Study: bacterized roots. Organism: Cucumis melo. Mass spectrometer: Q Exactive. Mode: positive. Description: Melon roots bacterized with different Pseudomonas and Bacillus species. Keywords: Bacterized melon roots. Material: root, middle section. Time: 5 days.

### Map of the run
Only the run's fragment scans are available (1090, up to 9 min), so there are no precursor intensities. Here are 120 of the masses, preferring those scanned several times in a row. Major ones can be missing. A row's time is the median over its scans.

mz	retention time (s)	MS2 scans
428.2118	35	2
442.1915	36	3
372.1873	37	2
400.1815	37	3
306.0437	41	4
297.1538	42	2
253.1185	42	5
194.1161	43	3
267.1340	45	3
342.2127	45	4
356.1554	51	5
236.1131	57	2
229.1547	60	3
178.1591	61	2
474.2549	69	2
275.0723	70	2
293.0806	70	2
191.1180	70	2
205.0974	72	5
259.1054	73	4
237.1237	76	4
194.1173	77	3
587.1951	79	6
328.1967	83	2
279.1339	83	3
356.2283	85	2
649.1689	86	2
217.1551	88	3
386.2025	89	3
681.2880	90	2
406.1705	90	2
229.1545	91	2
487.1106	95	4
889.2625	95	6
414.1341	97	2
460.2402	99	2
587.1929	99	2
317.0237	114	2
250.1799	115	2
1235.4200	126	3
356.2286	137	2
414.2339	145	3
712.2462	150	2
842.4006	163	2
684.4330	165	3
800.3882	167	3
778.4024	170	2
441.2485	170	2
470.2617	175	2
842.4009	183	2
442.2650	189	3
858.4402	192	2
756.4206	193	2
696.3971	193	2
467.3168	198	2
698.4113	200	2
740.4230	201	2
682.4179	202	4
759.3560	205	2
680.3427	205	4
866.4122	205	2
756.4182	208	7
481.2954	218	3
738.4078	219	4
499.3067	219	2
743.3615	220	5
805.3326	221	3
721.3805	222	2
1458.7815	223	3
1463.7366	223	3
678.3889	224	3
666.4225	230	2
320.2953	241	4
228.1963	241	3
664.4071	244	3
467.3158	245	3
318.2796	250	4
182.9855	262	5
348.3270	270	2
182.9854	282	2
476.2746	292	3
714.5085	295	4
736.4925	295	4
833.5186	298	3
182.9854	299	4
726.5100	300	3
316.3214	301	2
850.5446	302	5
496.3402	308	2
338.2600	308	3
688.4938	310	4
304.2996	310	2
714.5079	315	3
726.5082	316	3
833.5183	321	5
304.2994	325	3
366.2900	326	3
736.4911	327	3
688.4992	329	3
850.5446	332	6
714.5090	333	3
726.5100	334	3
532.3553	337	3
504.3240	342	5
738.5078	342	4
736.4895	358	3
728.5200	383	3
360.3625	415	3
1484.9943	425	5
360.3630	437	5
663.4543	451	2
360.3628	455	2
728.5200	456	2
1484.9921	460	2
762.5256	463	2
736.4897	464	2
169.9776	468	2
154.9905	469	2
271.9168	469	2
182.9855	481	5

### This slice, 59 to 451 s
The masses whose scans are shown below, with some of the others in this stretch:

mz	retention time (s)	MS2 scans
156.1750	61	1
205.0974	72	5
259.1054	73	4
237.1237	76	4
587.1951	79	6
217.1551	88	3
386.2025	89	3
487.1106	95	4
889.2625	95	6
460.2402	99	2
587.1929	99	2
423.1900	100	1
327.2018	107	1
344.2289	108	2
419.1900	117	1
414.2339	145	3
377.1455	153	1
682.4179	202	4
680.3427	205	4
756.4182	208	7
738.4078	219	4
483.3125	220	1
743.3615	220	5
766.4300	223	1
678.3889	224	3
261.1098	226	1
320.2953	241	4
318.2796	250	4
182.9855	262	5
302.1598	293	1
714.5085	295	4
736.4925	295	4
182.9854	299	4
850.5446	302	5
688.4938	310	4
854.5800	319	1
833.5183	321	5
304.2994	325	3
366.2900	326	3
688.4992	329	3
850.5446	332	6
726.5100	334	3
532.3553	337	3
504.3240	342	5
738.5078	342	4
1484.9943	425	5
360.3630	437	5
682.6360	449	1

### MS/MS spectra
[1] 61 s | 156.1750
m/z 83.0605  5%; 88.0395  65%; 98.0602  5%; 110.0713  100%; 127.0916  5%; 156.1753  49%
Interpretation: Ion formula C10H22N+; adduct and structure open. A better scan would help confirm this. Some main peaks are unassigned, so the spectrum may be mixed.

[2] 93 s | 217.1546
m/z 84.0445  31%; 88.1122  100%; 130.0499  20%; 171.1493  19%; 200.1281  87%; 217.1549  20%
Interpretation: Ion C10H21N2O3+, likely [M+H]+ of C10H20N2O3; structure open. Estimated probability 1.00. Likely class: Carboxylic acids and derivatives.
Fragment ions:
84.0445 C4H6NO+
88.1122 C5H14N+
130.0499 C5H8NO3+ (C5H13N lost)
171.1493 C9H19N2O+ (CH2O2 lost)
200.1281 C10H18NO3+ (NH3 lost)
217.1549 C10H21N2O3+ precursor
Candidates for C10H20N2O3 [M+H]+, with the chance of each:
2-amino-5-oxo-5-(pentylamino)pentanoic acid, CCCCCNC(=O)CCC(N)C(=O)O 0.17
CC(C)CCNC(=O)CCC(N)C(=O)O (in silico) 0.08
2-amino-5-(2-methylbutylamino)-5-oxopentanoic acid, CCC(C)CNC(=O)CCC(N)C(=O)O (in silico) 0.05
other 0.70

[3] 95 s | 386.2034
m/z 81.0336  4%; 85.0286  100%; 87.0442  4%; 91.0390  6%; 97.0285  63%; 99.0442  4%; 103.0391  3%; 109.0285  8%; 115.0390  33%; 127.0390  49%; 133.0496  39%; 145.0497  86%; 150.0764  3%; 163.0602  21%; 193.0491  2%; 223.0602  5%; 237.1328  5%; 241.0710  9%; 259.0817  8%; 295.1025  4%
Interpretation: Ion C15H32NO10+, likely [M+NH4]+ of C15H28O10; structure open. Estimated probability 1.00.
Fragment ions:
85.0286 C4H5O2+
87.0442 C4H7O2+
91.0390 C3H7O3+
97.0285 C5H5O2+
99.0442 C5H7O2+
109.0285 C6H5O2+
115.0390 C5H7O3+
127.0390 C6H7O3+
133.0496 C5H9O4+
145.0497 C6H9O4+
163.0602 C6H11O5+
237.1328 C10H21O6+
Candidates for C15H28O10 [M+NH4]+, with the chance of each:
CCCCOC1OC(COC2OCC(O)C(O)C2O)C(O)C(O)C1O (in silico) 0.07
CCC(C)OC1OC(COC2OCC(O)C(O)C2O)C(O)C(O)C1O (in silico) 0.05
CC(C)COC1OC(COC2OCC(O)C(O)C2O)C(O)C(O)C1O (in silico) 0.04
other 0.84

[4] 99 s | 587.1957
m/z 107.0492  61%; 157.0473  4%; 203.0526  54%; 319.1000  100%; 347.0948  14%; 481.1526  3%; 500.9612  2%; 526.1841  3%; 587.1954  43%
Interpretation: Ion C24H36NaO15+, likely [M+Na]+ of C24H36O15; structure open. Estimated probability 0.97. Likely class: Fatty Acyls.
Fragment ions:
107.0492 C7H7O+
157.0473 C5H10NaO4+
203.0526 C6H12NaO6+
319.1000 C11H20NaO9+
347.0948 C12H20NaO10+
587.1954 C24H36NaO15+ precursor
Candidates for C24H36O15 [M+Na]+, with the chance of each:
CC(C)(OC1OC(CO)C(O)C(O)C1O)C(O)C(=O)OCc1ccc(OC2OC(CO)C(O)C(O)C2O)cc1 0.45
CC(C)(O)C(OC1OC(CO)C(O)C(O)C1O)C(=O)OCc1ccc(OC2OC(CO)C(O)C(O)C2O)cc1 (in silico) 0.03
other 0.52

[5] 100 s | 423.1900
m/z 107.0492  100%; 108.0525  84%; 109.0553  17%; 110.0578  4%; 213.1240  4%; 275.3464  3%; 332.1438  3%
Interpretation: Ranked ion formulas (unconfirmed): C22H28N2NaO5+, score 0.16. Low-mass fragments fit 107.0492 C7H7O+.

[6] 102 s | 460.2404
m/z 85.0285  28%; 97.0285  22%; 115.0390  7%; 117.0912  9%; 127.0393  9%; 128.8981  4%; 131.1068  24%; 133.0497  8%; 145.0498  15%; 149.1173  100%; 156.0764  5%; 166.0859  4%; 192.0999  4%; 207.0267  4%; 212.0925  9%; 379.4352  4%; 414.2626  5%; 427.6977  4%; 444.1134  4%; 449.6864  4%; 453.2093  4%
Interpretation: Ion C18H38NO12+, likely [M+NH4]+ of C18H34O12; structure open. Estimated probability 0.95.
Fragment ions:
85.0285 C4H5O2+
97.0285 C5H5O2+
115.0390 C5H7O3+
117.0912 C6H13O2+
127.0393 C6H7O3+
131.1068 C7H15O2+
133.0497 C5H9O4+
145.0498 C6H9O4+
149.1173 C7H17O3+
166.0859 C9H12NO2+
212.0925 C10H14NO4+

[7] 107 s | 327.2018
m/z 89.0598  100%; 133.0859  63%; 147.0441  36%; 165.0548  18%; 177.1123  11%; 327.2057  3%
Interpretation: [M+H]+ of C14H30O8, probably heptaethylene glycol, OCCOCCOCCOCCOCCOCCOCCO. Estimated probability 0.89. Likely class: Organooxygen compounds.
Fragment ions:
89.0598 C4H9O2+ (piece *CCOCCO)
133.0859 C6H13O3+ (piece *CCOCCOCCO)
147.0441 C9H7O2+
165.0548 C9H9O3+
177.1123 C8H17O4+ (piece *CCOCCOCCOCCO)
Candidates for C14H30O8 [M+H]+, with the chance of each:
heptaethylene glycol, OCCOCCOCCOCCOCCOCCOCCO 0.89
other 0.11

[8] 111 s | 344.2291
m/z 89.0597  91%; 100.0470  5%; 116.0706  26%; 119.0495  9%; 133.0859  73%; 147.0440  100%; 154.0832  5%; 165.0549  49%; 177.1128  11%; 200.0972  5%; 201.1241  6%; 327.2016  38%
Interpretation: Appears at about the same time as scan 7, and the two masses fit one molecule, C14H30O8, as [M+H]+ there and [M+NH4]+ here. So this ion is probably C14H34NO8+.
Fragment ions:
89.0597 C4H9O2+
119.0495 C8H7O+
133.0859 C6H13O3+
147.0440 C9H7O2+
165.0549 C9H9O3+
177.1128 C8H17O4+
327.2016 C14H31O8+ (NH3 lost)

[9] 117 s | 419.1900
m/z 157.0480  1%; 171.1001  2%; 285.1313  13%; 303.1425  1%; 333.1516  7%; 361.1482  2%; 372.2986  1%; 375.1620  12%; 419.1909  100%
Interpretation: Ranked ion formulas (unconfirmed): C17H32NaO10+, score 0.43.

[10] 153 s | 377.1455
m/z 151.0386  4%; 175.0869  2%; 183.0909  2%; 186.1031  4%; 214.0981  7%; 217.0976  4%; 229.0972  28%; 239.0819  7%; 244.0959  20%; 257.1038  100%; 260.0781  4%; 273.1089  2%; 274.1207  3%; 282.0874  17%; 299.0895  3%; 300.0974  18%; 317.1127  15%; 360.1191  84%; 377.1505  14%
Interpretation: [M+H]+ of C17H20N4O6, probably Riboflavin, Cc1cc2nc3c(=O)[nH]c(=O)nc-3n(CC(O)C(O)C(O)CO)c2cc1C. Estimated probability 0.83. Likely class: Pteridines and derivatives.
Fragment ions:
186.1031 C11H12N3+
214.0981 C12H12N3O+
217.0976 C12H13N2O2+
229.0972 C13H13N2O2+
239.0819 C14H11N2O2+
257.1038 C13H13N4O2+ (piece *Cn1c2nc(=O)[nH]c(=O)c-2nc2cc(C)c(C)cc21)
282.0874 C15H12N3O3+
300.0974 C15H14N3O4+ (C2H7NO2 lost)
317.1127 C16H17N2O5+ (CH4N2O lost)
360.1191 C17H18N3O6+ (NH3 lost)
Candidates for C17H20N4O6 [M+H]+, with the chance of each:
Riboflavin, Cc1cc2nc3c(=O)[nH]c(=O)nc-3n(CC(O)C(O)C(O)CO)c2cc1C 0.83
other 0.17

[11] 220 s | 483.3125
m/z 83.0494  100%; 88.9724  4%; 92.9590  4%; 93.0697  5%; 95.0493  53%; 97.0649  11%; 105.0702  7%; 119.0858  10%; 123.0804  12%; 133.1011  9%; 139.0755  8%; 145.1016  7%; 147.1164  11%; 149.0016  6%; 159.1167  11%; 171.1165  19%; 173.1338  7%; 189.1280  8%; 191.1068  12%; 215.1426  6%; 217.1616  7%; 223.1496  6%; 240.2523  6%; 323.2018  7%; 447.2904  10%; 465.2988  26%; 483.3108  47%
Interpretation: Tentative composition C30H43O5+. Estimated probability 0.88. Likely class: Steroids and steroid derivatives. A better scan would help confirm this.
Fragment ions:
83.0494 C5H7O+
93.0697 C7H9+
95.0493 C6H7O+
97.0649 C6H9O+
105.0702 C8H9+
119.0858 C9H11+
123.0804 C8H11O+
133.1011 C10H13+
139.0755 C8H11O2+
145.1016 C11H13+
147.1164 C11H15+
159.1167 C12H15+
171.1165 C13H15+
189.1280 C13H17O+
191.1068 C12H15O2+
215.1426 C15H19O+
323.2018 C22H27O2+
447.2904 C30H39O3+ (2 H2O lost)
465.2988 C30H41O4+ (H2O lost)
483.3108 C30H43O5+ precursor
Candidates, with the chance of each:
Cucurbitacin R, CC(C)(O)CCC(=O)C(C)(O)C1C(O)CC2(C)C3CC=C4C(CC(O)C(=O)C4(C)C)C3(C)C(=O)CC12C as [M+H-2H2O]+ 0.30
CC(C)C=CC(=O)C(C)(O)C1C(O)CC2(C)C3CC=C4C(CC(O)C(=O)C4(C)C)C3(C)C(=O)CC12C as [M+H-H2O]+ 0.07
other 0.63

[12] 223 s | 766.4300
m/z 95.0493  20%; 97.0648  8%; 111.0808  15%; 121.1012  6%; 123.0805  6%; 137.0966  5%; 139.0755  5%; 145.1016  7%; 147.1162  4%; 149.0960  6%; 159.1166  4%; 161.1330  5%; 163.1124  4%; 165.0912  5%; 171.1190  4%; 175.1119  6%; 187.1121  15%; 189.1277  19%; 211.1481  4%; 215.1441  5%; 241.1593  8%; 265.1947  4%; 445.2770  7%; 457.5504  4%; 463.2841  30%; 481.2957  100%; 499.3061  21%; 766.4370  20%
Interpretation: Low-mass fragments fit 145.1016 C11H13+, 137.0966 C9H13O+, 123.0805 C8H11O+, 121.1012 C9H13+, 111.0808 C7H11O+, 97.0648 C6H9O+, 95.0493 C6H7O+.

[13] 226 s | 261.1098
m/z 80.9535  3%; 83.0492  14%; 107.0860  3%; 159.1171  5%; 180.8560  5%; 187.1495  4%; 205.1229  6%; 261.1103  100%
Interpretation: Low-mass fragments fit 159.1171 C12H15+, 107.0860 C8H11+, 83.0492 C5H7O+.

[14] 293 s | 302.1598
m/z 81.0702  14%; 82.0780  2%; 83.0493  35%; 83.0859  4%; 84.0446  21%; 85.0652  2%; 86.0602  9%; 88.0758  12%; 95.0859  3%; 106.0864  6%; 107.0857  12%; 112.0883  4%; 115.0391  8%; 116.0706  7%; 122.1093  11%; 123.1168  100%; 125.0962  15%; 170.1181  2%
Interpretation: Tentative composition C14H24NO6+. Estimated probability 0.53.
Fragment ions:
81.0702 C6H9+
83.0493 C5H7O+
83.0859 C6H11+
84.0446 C4H6NO+
86.0602 C4H8NO+
88.0758 C4H10NO+
106.0864 C4H12NO2+
107.0857 C8H11+
115.0391 C5H7O3+
116.0706 C5H10NO2+
123.1168 C9H15+
125.0962 C8H13O+

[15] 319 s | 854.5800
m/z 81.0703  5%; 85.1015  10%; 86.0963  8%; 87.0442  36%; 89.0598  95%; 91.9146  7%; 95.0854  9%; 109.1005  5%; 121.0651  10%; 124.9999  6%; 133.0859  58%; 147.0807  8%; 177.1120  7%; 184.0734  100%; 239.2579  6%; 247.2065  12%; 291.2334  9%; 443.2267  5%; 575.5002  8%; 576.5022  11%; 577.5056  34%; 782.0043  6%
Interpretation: Low-mass fragments fit 133.0859 C6H13O3+, 121.0651 C8H9O+, 109.1005 C8H13+, 95.0854 C7H11+, 89.0598 C4H9O2+, 87.0442 C4H7O2+, 86.0963 C5H12N+, 85.1015 C6H13+, 81.0703 C6H9+.

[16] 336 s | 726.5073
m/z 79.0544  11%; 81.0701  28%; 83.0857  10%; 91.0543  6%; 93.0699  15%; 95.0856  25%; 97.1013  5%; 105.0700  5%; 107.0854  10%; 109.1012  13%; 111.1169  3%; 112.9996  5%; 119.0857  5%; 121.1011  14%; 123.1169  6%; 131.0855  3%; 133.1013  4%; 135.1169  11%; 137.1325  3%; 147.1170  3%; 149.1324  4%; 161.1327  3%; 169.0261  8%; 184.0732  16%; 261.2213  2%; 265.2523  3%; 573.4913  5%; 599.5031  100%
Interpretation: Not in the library, but it fragments like PE 36:4 offset by -14.0157 = -CH2. (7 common, 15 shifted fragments) So [M+H]+ of C40H72NO8P. The formula is firmer than the structure.
Fragment ions:
79.0544 C6H7+
81.0701 C6H9+
83.0857 C6H11+
91.0543 C7H7+
93.0699 C7H9+
95.0856 C7H11+
97.1013 C7H13+
105.0700 C8H9+
107.0854 C8H11+
109.1012 C8H13+
111.1169 C8H15+
119.0857 C9H11+
121.1011 C9H13+
123.1169 C9H15+
133.1013 C10H13+
135.1169 C10H15+
137.1325 C10H17+
147.1170 C11H15+
149.1324 C11H17+
161.1327 C12H17+
184.0732 C5H15NO4P+
599.5031 C39H67O4+

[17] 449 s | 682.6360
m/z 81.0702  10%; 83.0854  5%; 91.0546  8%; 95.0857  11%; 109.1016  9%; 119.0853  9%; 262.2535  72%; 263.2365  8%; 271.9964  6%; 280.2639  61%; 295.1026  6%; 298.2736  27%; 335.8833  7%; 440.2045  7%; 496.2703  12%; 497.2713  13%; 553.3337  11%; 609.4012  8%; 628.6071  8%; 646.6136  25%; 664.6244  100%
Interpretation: Ion C42H84NO5+, likely [M+H]+ of C42H83NO5; structure open. Estimated probability 0.95.
Fragment ions:
81.0702 C6H9+
83.0854 C6H11+
91.0546 C7H7+
95.0857 C7H11+
109.1016 C8H13+
119.0853 C9H11+
262.2535 C18H32N+
263.2365 C18H31O+
280.2639 C18H34NO+
298.2736 C18H36NO2+
646.6136 C42H80NO3+ (2 H2O lost)
664.6244 C42H82NO4+ (H2O lost)

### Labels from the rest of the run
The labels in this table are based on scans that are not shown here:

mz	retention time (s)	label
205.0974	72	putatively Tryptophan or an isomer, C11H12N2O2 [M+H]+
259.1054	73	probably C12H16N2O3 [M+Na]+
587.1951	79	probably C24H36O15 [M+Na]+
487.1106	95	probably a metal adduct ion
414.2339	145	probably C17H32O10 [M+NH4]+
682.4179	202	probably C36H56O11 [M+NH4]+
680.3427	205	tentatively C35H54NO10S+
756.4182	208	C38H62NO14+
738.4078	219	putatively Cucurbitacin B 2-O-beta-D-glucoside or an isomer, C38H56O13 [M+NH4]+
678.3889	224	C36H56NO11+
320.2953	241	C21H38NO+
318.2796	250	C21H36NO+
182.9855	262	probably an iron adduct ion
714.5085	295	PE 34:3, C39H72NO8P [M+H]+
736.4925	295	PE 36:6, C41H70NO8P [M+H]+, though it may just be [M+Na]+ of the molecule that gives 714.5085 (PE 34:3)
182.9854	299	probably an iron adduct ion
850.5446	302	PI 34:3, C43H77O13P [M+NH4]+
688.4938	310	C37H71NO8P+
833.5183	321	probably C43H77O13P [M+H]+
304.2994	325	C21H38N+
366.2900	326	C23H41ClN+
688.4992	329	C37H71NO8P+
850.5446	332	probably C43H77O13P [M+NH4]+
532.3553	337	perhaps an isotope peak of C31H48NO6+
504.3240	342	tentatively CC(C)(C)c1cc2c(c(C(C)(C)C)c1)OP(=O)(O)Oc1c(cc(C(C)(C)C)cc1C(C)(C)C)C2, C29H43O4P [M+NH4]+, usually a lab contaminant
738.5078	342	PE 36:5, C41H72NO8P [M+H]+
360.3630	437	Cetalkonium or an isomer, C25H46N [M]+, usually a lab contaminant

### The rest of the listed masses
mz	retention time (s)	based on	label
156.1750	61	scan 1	probably C10H22N+ (the spectrum may be mixed)
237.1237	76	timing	probably [M+H]+ of the molecule that gives 259.1054 (C12H16N2O3)
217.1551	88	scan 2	probably C10H20N2O3 [M+H]+
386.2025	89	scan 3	probably C15H28O10 [M+NH4]+
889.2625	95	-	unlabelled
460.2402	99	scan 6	probably C18H34O12 [M+NH4]+
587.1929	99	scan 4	probably C24H36O15 [M+Na]+
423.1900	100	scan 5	unlabelled
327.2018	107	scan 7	likely heptaethylene glycol, C14H30O8 [M+H]+, usually a lab contaminant
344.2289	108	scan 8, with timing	probably [M+NH4]+ of the molecule that gives 327.2018 (likely heptaethylene glycol), usually a lab contaminant
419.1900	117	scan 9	unlabelled
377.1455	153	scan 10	likely Riboflavin, C17H20N4O6 [M+H]+
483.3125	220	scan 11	tentatively C30H43O5+
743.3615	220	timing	probably [M+Na]+ of the molecule that gives 738.4078 (putatively Cucurbitacin B 2-O-beta-D-glucoside or an isomer)
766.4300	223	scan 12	unlabelled
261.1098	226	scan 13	unlabelled
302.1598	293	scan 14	tentatively C14H24NO6+
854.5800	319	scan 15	unlabelled
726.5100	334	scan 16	probably C40H72NO8P [M+H]+
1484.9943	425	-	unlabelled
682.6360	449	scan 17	probably C42H83NO5 [M+H]+

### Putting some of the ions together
- At 73 s, 2 masses probably come from one molecule, C12H16N2O3: 259.1054 [M+Na]+ and 237.1237 [M+H]+.
- At 107 s, 2 masses probably come from one molecule, likely heptaethylene glycol (C14H30O8), usually a lab contaminant: 327.2018 [M+H]+ and 344.2289 [M+NH4]+.
- At 219 s, 2 masses probably come from one molecule, putatively Cucurbitacin B 2-O-beta-D-glucoside or an isomer (C38H56O13): 738.4078 [M+NH4]+ and 743.3615 [M+Na]+.